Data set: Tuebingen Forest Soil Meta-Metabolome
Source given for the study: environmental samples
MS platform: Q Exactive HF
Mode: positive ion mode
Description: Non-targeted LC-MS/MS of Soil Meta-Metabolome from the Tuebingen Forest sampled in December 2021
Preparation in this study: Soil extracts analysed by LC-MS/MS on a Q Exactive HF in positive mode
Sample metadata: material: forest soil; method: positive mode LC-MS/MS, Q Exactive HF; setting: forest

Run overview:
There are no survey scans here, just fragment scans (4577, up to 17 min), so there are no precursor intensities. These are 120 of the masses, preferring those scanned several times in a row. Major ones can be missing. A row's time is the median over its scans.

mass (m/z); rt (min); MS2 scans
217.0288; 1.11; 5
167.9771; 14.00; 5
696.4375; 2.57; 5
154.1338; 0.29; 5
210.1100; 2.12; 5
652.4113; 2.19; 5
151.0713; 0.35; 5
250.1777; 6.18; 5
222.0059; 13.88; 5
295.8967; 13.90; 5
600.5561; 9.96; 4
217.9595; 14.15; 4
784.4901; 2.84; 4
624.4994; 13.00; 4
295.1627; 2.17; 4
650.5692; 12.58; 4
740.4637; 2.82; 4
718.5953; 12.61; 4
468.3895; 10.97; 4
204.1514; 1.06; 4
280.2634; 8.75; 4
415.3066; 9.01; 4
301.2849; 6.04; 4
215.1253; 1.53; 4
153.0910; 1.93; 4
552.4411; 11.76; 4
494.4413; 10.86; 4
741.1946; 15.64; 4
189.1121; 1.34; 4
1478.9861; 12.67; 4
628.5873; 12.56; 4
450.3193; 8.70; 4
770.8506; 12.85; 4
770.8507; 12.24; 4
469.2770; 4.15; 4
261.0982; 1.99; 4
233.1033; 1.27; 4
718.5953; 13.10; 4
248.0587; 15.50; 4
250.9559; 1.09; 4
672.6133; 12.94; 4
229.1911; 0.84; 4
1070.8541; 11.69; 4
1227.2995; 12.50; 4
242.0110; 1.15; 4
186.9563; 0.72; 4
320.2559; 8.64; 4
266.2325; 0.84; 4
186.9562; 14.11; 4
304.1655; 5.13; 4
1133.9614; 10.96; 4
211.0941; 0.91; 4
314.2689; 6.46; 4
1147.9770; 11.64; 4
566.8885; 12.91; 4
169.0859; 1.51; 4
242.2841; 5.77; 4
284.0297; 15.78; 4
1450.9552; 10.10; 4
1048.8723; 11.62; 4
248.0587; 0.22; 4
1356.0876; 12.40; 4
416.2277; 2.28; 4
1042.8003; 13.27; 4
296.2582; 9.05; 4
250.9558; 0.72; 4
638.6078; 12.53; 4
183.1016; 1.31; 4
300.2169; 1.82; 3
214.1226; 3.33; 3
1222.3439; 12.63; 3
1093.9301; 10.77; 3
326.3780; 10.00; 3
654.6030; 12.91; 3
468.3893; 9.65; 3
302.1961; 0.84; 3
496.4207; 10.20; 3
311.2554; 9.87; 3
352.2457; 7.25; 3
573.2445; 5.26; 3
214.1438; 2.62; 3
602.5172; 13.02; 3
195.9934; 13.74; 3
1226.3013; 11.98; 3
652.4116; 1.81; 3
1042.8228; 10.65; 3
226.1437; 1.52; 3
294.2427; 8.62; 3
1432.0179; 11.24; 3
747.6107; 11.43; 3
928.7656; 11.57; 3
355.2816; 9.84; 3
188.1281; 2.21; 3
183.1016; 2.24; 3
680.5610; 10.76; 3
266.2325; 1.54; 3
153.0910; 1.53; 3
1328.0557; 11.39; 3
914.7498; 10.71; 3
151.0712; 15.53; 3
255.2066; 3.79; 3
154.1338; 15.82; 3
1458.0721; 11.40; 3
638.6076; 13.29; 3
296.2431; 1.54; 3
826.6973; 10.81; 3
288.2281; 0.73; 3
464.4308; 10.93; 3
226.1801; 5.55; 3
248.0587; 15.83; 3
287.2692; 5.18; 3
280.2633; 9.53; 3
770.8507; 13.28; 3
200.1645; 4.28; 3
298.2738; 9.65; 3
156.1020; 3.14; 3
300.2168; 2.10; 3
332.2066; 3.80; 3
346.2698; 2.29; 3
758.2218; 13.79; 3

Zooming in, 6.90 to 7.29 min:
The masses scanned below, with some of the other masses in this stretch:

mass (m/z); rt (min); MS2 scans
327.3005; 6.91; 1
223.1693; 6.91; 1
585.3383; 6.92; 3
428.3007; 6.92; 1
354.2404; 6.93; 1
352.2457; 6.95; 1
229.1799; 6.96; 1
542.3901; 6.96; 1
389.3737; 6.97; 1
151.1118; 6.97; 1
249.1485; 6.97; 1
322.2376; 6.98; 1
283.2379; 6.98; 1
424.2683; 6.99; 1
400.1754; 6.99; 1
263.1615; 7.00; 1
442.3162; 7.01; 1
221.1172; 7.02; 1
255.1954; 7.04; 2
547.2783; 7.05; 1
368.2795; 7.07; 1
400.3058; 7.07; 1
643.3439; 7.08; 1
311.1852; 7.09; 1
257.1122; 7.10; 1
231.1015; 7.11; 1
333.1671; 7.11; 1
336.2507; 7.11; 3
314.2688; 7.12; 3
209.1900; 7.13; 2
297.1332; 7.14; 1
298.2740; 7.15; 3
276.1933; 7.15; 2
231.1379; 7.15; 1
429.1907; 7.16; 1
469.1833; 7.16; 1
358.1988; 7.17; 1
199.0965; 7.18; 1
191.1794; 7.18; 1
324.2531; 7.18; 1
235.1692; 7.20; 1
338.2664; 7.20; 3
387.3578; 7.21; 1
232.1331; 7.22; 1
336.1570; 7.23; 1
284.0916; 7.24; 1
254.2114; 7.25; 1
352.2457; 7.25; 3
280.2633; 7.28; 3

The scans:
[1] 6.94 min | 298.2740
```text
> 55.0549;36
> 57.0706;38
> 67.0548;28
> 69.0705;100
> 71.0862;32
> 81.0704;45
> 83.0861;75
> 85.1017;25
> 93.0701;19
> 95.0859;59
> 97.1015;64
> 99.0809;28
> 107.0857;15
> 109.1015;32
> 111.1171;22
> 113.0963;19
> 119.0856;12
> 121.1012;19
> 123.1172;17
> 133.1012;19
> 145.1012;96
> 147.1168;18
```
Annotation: The ion is C18H36NO2+.
Peaks:
- 55.0549 C4H7+
- 57.0706 C4H9+
- 67.0548 C5H7+
- 69.0705 C5H9+
- 71.0862 C5H11+
- 81.0704 C6H9+
- 83.0861 C6H11+
- 85.1017 C6H13+
- 93.0701 C7H9+
- 95.0859 C7H11+
- 97.1015 C7H13+
- 99.0809 C6H11O+
- 107.0857 C8H11+
- 109.1015 C8H13+
- 111.1171 C8H15+
- 113.0963 C7H13O+
- 119.0856 C9H11+
- 121.1012 C9H13+
- 123.1172 C9H15+
- 133.1012 C10H13+
- 145.1012 C11H13+
- 147.1168 C11H15+

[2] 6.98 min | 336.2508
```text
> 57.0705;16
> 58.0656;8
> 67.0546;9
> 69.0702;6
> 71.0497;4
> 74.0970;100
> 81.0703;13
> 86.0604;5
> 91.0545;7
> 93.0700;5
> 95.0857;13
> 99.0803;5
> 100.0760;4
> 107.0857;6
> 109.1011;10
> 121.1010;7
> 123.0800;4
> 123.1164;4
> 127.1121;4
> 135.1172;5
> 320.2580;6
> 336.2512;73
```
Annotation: The ion is C18H35NNaO3+. This ion alone may not settle the call.
Peaks:
- 57.0705 C4H9+
- 58.0656 C3H8N+
- 67.0546 C5H7+
- 69.0702 C5H9+
- 74.0970 C4H12N+
- 81.0703 C6H9+
- 86.0604 C4H8NO+
- 91.0545 C7H7+
- 93.0700 C7H9+
- 95.0857 C7H11+
- 99.0803 C6H11O+
- 100.0760 C5H10NO+
- 107.0857 C8H11+
- 109.1011 C8H13+
- 121.1010 C9H13+
- 123.0800 C8H11O+
- 123.1164 C9H15+
- 135.1172 C10H15+
- 336.2512 precursor

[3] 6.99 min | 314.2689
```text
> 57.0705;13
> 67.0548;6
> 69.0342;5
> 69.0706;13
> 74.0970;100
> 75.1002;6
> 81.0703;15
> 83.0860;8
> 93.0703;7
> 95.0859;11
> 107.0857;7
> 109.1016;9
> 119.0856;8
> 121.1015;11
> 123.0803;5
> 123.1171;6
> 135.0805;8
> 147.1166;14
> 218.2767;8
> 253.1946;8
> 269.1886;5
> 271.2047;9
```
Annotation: The ion is C18H36NO3+.
Peaks:
- 57.0705 C4H9+
- 67.0548 C5H7+
- 69.0342 C4H5O+
- 69.0706 C5H9+
- 81.0703 C6H9+
- 83.0860 C6H11+
- 93.0703 C7H9+
- 95.0859 C7H11+
- 107.0857 C8H11+
- 109.1016 C8H13+
- 119.0856 C9H11+
- 121.1015 C9H13+
- 123.0803 C8H11O+
- 123.1171 C9H15+
- 135.0805 C9H11O+
- 147.1166 C11H15+

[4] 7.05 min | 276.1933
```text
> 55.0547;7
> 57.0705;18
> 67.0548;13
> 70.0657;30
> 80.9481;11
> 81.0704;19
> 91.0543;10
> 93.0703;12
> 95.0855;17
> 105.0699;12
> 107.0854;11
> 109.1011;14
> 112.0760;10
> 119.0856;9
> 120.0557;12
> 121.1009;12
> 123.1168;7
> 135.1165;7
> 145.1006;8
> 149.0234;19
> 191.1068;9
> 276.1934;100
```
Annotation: Low-mass fragments fit 123.1168 C9H15+, 112.0760 C6H10NO+, 109.1011 C8H13+, 95.0855 C7H11+, 93.0703 C7H9+, 81.0704 C6H9+, 70.0657 C4H8N+, 67.0548 C5H7+, 57.0705 C4H9+, 55.0547 C4H7+. No confident formula. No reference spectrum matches.

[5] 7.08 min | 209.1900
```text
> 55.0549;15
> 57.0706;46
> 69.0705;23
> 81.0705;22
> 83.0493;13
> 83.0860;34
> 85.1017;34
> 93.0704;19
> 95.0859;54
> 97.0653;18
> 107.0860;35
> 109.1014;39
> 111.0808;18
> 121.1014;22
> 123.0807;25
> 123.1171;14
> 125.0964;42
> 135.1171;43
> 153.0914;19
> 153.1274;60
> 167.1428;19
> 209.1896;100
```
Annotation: [M+H-H2O]+, C14H26O2, CC(C)CC(C)(O)C#CC(C)(O)CC(C)C, 2,4,7,9-Tetramethyl-5-decyne-4,7-diol [level 2]. Class: Organooxygen compounds.
Peaks:
- 55.0549 C4H7+
- 57.0706 C4H9+ from *CC(C)C
- 69.0705 C5H9+
- 81.0705 C6H9+
- 83.0493 C5H7O+
- 83.0860 C6H11+
- 85.1017 C6H13+
- 93.0704 C7H9+
- 95.0859 C7H11+
- 97.0653 C6H9O+
- 107.0860 C8H11+
- 109.1014 C8H13+
- 111.0808 C7H11O+
- 121.1014 C9H13+
- 123.1171 C9H15+
- 125.0964 C8H13O+ from *C#CC(C)(O)CC(C)C
- 135.1171 C10H15+
- 153.1274 C10H17O+
- 167.1428 C11H19O+
- 209.1896 precursor

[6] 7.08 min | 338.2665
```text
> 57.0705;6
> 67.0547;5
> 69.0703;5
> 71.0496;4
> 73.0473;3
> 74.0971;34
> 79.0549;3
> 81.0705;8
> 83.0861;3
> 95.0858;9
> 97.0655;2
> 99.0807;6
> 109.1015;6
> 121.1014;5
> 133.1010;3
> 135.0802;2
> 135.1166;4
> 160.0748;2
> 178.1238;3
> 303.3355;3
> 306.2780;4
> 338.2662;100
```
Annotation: Ion formula probably C18H37NNaO3+. This ion alone may not settle the call.
Peaks:
- 57.0705 C4H9+
- 67.0547 C5H7+
- 69.0703 C5H9+
- 71.0496 C4H7O+
- 74.0971 C4H12N+
- 79.0549 C6H7+
- 81.0705 C6H9+
- 83.0861 C6H11+
- 95.0858 C7H11+
- 97.0655 C6H9O+
- 99.0807 C6H11O+
- 109.1015 C8H13+
- 121.1014 C9H13+
- 133.1010 C10H13+
- 135.0802 C9H11O+
- 135.1166 C10H15+
- 338.2662 precursor

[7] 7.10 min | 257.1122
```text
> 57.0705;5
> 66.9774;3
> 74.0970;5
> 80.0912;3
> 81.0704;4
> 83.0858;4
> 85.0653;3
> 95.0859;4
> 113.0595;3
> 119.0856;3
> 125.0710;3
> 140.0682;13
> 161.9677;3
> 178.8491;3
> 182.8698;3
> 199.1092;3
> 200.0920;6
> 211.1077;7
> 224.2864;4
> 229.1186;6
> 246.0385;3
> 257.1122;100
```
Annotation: Mass differences fit CO to 229.1186, CH2O2 to 211.1077, C5H8O4 to 125.0710. Low-mass fragments fit 125.0710 C6H9N2O+, 119.0856 C9H11+, 95.0859 C7H11+, 85.0653 C5H9O+, 83.0858 C6H11+, 81.0704 C6H9+, 74.0970 C4H12N+, 57.0705 C4H9+. No confident formula. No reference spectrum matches.

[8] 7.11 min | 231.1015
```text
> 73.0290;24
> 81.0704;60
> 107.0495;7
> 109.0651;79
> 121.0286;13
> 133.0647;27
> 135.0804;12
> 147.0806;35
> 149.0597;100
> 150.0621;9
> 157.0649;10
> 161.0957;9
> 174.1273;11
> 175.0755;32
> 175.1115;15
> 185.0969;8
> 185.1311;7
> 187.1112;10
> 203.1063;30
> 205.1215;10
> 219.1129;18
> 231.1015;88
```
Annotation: The ion is C14H15O3+.
Peaks:
- 73.0290 C3H5O2+
- 81.0704 C6H9+
- 107.0495 C7H7O+
- 109.0651 C7H9O+
- 121.0286 C7H5O2+
- 133.0647 C9H9O+
- 135.0804 C9H11O+
- 147.0806 C10H11O+
- 149.0597 C9H9O2+
- 157.0649 C11H9O+
- 161.0957 C11H13O+
- 175.0755 C11H11O2+
- 175.1115 C12H15O+
- 185.0969 C13H13O+
- 231.1015 precursor

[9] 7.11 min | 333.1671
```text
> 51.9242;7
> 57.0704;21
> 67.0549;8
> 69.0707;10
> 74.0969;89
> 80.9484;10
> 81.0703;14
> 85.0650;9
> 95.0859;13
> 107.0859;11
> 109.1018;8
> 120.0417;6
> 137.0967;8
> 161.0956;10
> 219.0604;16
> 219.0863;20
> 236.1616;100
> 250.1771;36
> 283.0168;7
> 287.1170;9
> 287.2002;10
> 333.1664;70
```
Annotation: Ion formula probably C17H26NaO5+. This ion alone may not settle the call.

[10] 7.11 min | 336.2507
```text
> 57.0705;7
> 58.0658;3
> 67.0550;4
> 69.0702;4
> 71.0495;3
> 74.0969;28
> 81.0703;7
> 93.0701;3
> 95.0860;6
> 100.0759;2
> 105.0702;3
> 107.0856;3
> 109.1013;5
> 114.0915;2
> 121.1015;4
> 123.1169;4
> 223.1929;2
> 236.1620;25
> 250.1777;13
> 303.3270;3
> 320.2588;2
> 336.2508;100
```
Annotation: The ion is C18H35NNaO3+. This ion alone may not settle the call.
Peaks:
- 57.0705 C4H9+
- 58.0658 C3H8N+
- 67.0550 C5H7+
- 69.0702 C5H9+
- 71.0495 C4H7O+
- 74.0969 C4H12N+
- 81.0703 C6H9+
- 93.0701 C7H9+
- 95.0860 C7H11+
- 100.0759 C5H10NO+
- 105.0702 C8H9+
- 107.0856 C8H11+
- 109.1013 C8H13+
- 114.0915 C6H12NO+
- 121.1015 C9H13+
- 123.1169 C9H15+
- 236.1620 C12H23NNaO2+
- 250.1777 C13H25NNaO2+
- 336.2508 precursor

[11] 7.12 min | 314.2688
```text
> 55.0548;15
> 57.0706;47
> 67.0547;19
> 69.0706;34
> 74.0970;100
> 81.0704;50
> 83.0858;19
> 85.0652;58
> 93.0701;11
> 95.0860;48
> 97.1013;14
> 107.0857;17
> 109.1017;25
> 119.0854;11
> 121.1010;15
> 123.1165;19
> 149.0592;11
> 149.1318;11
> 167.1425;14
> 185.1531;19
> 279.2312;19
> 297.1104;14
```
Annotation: The ion is C18H36NO3+.
Peaks:
- 55.0548 C4H7+
- 57.0706 C4H9+
- 67.0547 C5H7+
- 69.0706 C5H9+
- 81.0704 C6H9+
- 83.0858 C6H11+
- 85.0652 C5H9O+
- 93.0701 C7H9+
- 95.0860 C7H11+
- 97.1013 C7H13+
- 107.0857 C8H11+
- 109.1017 C8H13+
- 119.0854 C9H11+
- 121.1010 C9H13+
- 123.1165 C9H15+

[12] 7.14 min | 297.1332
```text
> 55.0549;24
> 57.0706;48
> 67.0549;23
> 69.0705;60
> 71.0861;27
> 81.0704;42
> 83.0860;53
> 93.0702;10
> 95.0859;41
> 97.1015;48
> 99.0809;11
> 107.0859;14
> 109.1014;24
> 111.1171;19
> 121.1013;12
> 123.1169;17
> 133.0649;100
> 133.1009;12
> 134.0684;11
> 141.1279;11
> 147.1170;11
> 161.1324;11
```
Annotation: Ion C15H21O6+, likely [M+H]+ of C15H20O6; structure open.
Peaks:
- 55.0549 C4H7+
- 57.0706 C4H9+
- 67.0549 C5H7+
- 69.0705 C5H9+
- 71.0861 C5H11+
- 81.0704 C6H9+
- 83.0860 C6H11+
- 93.0702 C7H9+
- 95.0859 C7H11+
- 97.1015 C7H13+
- 99.0809 C6H11O+
- 107.0859 C8H11+
- 109.1014 C8H13+
- 111.1171 C8H15+
- 121.1013 C9H13+
- 123.1169 C9H15+
- 133.0649 C9H9O+
- 133.1009 C10H13+
- 141.1279 C9H17O+
- 147.1170 C11H15+
- 161.1324 C12H17+

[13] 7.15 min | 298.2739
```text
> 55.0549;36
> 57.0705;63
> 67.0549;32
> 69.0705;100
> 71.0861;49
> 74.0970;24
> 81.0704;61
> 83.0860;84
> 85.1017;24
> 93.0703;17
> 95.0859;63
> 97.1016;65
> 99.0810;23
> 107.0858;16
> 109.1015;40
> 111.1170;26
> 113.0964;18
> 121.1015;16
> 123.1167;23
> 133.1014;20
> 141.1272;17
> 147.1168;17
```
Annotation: The ion is C18H36NO2+.
Peaks:
- 55.0549 C4H7+
- 57.0705 C4H9+
- 67.0549 C5H7+
- 69.0705 C5H9+
- 71.0861 C5H11+
- 74.0970 C4H12N+
- 81.0704 C6H9+
- 83.0860 C6H11+
- 85.1017 C6H13+
- 93.0703 C7H9+
- 95.0859 C7H11+
- 97.1016 C7H13+
- 99.0810 C6H11O+
- 107.0858 C8H11+
- 109.1015 C8H13+
- 111.1170 C8H15+
- 113.0964 C7H13O+
- 121.1015 C9H13+
- 123.1167 C9H15+
- 133.1014 C10H13+
- 141.1272 C9H17O+
- 147.1168 C11H15+

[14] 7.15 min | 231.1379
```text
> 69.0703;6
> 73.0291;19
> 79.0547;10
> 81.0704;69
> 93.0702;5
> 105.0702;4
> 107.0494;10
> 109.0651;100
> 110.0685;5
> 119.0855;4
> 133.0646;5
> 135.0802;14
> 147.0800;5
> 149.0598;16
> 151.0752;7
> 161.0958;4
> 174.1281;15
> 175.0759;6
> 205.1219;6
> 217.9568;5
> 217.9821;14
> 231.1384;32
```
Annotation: The ion is C15H19O2+.
Peaks:
- 69.0703 C5H9+
- 73.0291 C3H5O2+
- 79.0547 C6H7+
- 81.0704 C6H9+
- 93.0702 C7H9+
- 105.0702 C8H9+
- 107.0494 C7H7O+
- 109.0651 C7H9O+
- 119.0855 C9H11+
- 133.0646 C9H9O+
- 135.0802 C9H11O+
- 147.0800 C10H11O+
- 149.0598 C9H9O2+
- 151.0752 C9H11O2+
- 175.0759 C11H11O2+
- 231.1384 precursor

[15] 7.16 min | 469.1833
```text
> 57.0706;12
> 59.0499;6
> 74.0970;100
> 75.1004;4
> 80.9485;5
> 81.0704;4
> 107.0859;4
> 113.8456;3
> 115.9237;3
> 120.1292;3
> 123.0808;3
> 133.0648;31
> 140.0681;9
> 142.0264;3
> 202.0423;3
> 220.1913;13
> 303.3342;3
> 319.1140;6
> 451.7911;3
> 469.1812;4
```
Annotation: Low-mass fragments fit 133.0648 C9H9O+, 74.0970 C4H12N+. No confident formula. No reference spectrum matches.

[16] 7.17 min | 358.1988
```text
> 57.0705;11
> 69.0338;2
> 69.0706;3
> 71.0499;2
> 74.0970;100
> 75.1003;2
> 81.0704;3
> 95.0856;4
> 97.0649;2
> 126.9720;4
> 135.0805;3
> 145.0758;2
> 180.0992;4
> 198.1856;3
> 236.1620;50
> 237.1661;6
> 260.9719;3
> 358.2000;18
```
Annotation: Low-mass fragments fit 74.0970 C4H12N+, 57.0705 C4H9+. No confident formula. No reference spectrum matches.

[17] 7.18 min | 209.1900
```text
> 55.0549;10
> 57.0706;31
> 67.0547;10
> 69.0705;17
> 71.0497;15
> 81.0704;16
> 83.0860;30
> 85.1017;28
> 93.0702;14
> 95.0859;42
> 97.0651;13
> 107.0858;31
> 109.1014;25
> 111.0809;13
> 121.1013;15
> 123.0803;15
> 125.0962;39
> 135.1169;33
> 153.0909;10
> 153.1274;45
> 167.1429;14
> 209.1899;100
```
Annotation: The ion is C14H25O+.
Peaks:
- 55.0549 C4H7+
- 57.0706 C4H9+
- 67.0547 C5H7+
- 69.0705 C5H9+
- 71.0497 C4H7O+
- 81.0704 C6H9+
- 83.0860 C6H11+
- 85.1017 C6H13+
- 93.0702 C7H9+
- 95.0859 C7H11+
- 97.0651 C6H9O+
- 107.0858 C8H11+
- 109.1014 C8H13+
- 111.0809 C7H11O+
- 121.1013 C9H13+
- 123.0803 C8H11O+
- 125.0962 C8H13O+
- 135.1169 C10H15+
- 153.1274 C10H17O+
- 167.1429 C11H19O+
- 209.1899 precursor

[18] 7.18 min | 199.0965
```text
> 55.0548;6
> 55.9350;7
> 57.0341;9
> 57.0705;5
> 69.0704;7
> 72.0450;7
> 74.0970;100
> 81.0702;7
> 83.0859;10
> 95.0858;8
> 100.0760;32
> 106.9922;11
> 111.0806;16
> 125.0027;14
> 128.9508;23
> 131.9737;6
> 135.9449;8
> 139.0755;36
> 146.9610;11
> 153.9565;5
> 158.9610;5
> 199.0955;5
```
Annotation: Ion formula probably C10H15O4+. Some main peaks are unassigned, so the spectrum may be mixed.

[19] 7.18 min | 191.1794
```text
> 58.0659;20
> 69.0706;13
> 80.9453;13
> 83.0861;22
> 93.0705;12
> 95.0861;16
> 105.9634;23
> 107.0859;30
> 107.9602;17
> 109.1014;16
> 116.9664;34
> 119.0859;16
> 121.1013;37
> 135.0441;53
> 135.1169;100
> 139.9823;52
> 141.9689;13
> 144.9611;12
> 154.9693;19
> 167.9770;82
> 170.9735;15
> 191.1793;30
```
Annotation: Elutes with scan 5, and the two masses fit one molecule, C14H26O2, as [M+H-H2O]+ there and [M+H-2H2O]+ here. That would make the ion C14H23+.

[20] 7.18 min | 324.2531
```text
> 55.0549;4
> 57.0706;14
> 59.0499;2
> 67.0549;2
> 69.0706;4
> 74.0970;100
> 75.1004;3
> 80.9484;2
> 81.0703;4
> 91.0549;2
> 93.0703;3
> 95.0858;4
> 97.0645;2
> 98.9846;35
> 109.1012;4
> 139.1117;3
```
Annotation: The ion is C19H34NO3+.
Peaks:
- 57.0706 C4H9+
- 95.0858 C7H11+

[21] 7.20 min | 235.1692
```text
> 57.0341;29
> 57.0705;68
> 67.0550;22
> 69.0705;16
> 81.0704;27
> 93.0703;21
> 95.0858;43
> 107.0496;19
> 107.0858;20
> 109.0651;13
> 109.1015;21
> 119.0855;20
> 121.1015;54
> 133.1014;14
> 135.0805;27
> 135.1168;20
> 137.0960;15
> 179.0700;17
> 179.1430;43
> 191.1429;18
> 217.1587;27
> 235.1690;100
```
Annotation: The ion is C15H23O2+.
Peaks:
- 57.0341 C3H5O+
- 57.0705 C4H9+
- 67.0550 C5H7+
- 69.0705 C5H9+
- 81.0704 C6H9+
- 93.0703 C7H9+
- 95.0858 C7H11+
- 107.0496 C7H7O+
- 107.0858 C8H11+
- 109.0651 C7H9O+
- 109.1015 C8H13+
- 119.0855 C9H11+
- 121.1015 C9H13+
- 133.1014 C10H13+
- 135.0805 C9H11O+
- 135.1168 C10H15+
- 137.0960 C9H13O+
- 179.1430 C12H19O+
- 191.1429 C13H19O+
- 217.1587 C15H21O+
- 235.1690 precursor

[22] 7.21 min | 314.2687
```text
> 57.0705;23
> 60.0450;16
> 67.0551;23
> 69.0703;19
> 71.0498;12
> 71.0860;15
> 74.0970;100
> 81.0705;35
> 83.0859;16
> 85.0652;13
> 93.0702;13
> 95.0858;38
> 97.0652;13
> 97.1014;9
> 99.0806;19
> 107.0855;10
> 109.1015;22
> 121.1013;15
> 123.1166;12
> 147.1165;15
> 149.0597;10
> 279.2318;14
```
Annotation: The ion is C18H36NO3+.
Peaks:
- 57.0705 C4H9+
- 67.0551 C5H7+
- 69.0703 C5H9+
- 71.0498 C4H7O+
- 71.0860 C5H11+
- 81.0705 C6H9+
- 83.0859 C6H11+
- 85.0652 C5H9O+
- 93.0702 C7H9+
- 95.0858 C7H11+
- 97.0652 C6H9O+
- 97.1014 C7H13+
- 99.0806 C6H11O+
- 107.0855 C8H11+
- 109.1015 C8H13+
- 121.1013 C9H13+
- 123.1166 C9H15+
- 147.1165 C11H15+
- 279.2318 C18H31O2+

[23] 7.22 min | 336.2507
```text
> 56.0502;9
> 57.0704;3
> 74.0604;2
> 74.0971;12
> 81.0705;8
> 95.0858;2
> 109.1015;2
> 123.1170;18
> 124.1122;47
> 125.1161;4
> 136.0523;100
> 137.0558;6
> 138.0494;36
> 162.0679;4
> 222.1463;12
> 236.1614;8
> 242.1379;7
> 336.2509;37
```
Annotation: The ion is C18H35NNaO3+. This ion alone may not settle the call.

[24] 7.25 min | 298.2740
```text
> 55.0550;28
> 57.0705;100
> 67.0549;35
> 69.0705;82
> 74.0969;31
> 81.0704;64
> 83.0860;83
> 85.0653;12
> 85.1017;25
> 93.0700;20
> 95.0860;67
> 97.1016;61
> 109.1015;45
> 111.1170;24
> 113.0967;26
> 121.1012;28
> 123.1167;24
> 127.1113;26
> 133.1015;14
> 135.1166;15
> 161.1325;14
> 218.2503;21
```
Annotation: The ion is C18H36NO2+.
Peaks:
- 55.0550 C4H7+
- 57.0705 C4H9+
- 67.0549 C5H7+
- 69.0705 C5H9+
- 74.0969 C4H12N+
- 81.0704 C6H9+
- 83.0860 C6H11+
- 85.0653 C5H9O+
- 85.1017 C6H13+
- 93.0700 C7H9+
- 95.0860 C7H11+
- 97.1016 C7H13+
- 109.1015 C8H13+
- 111.1170 C8H15+
- 113.0967 C7H13O+
- 121.1012 C9H13+
- 123.1167 C9H15+
- 127.1113 C8H15O+
- 133.1015 C10H13+
- 135.1166 C10H15+
- 161.1325 C12H17+

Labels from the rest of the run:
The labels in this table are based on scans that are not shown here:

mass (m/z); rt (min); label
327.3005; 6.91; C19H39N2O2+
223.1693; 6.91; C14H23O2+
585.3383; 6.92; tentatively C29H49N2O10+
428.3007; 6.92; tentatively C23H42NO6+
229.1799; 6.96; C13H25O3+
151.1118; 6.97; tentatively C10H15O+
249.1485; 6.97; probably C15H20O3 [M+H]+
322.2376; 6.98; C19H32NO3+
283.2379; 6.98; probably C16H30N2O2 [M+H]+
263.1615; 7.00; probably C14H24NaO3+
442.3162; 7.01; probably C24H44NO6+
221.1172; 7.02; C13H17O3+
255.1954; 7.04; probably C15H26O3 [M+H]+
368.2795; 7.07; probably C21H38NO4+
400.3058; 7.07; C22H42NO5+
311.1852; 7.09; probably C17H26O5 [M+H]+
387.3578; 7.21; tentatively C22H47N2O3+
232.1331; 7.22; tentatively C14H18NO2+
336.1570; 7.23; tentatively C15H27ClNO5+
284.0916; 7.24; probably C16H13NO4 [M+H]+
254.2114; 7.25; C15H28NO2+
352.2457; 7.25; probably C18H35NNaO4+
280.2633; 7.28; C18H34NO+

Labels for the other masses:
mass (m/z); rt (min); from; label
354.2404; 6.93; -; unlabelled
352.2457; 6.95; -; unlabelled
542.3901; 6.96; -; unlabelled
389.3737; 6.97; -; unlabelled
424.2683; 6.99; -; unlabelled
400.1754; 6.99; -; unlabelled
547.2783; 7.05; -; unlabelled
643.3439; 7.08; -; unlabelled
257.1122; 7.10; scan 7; unlabelled
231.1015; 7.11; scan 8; C14H15O3+
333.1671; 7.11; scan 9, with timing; probably [M+Na]+ of the molecule that gives 311.1852 (C17H26O5)
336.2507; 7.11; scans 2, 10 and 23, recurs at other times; probably C18H35NNaO3+ (perhaps background, or a peak's tail)
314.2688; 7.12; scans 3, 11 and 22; C18H36NO3+
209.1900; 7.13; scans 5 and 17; putatively 2,4,7,9-Tetramethyl-5-decyne-4,7-diol, C14H26O2 [M+H-H2O]+, usually a lab contaminant
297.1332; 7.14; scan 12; probably C15H20O6 [M+H]+
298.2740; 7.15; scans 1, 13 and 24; C18H36NO2+
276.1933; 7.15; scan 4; unlabelled
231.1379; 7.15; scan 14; C15H19O2+
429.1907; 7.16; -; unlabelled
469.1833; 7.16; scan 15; unlabelled
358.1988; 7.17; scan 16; unlabelled
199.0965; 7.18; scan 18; tentatively C10H15O4+ (the spectrum may be mixed)
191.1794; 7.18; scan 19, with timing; probably [M+H-2H2O]+ of the molecule that gives 209.1900 (putatively 2,4,7,9-Tetramethyl-5-decyne-4,7-diol), usually a lab contaminant
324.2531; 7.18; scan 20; C19H34NO3+
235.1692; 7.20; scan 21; C15H23O2+
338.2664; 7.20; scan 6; tentatively C18H37NNaO3+

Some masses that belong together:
- At 7.09 min, 2 masses probably come from one molecule, C17H26O5: 311.1852 [M+H]+ and 333.1671 [M+Na]+.
- At 7.13 min, 2 masses probably come from one molecule, putatively 2,4,7,9-Tetramethyl-5-decyne-4,7-diol (C14H26O2), usually a lab contaminant: 209.1900 [M+H-H2O]+ and 191.1794 [M+H-2H2O]+.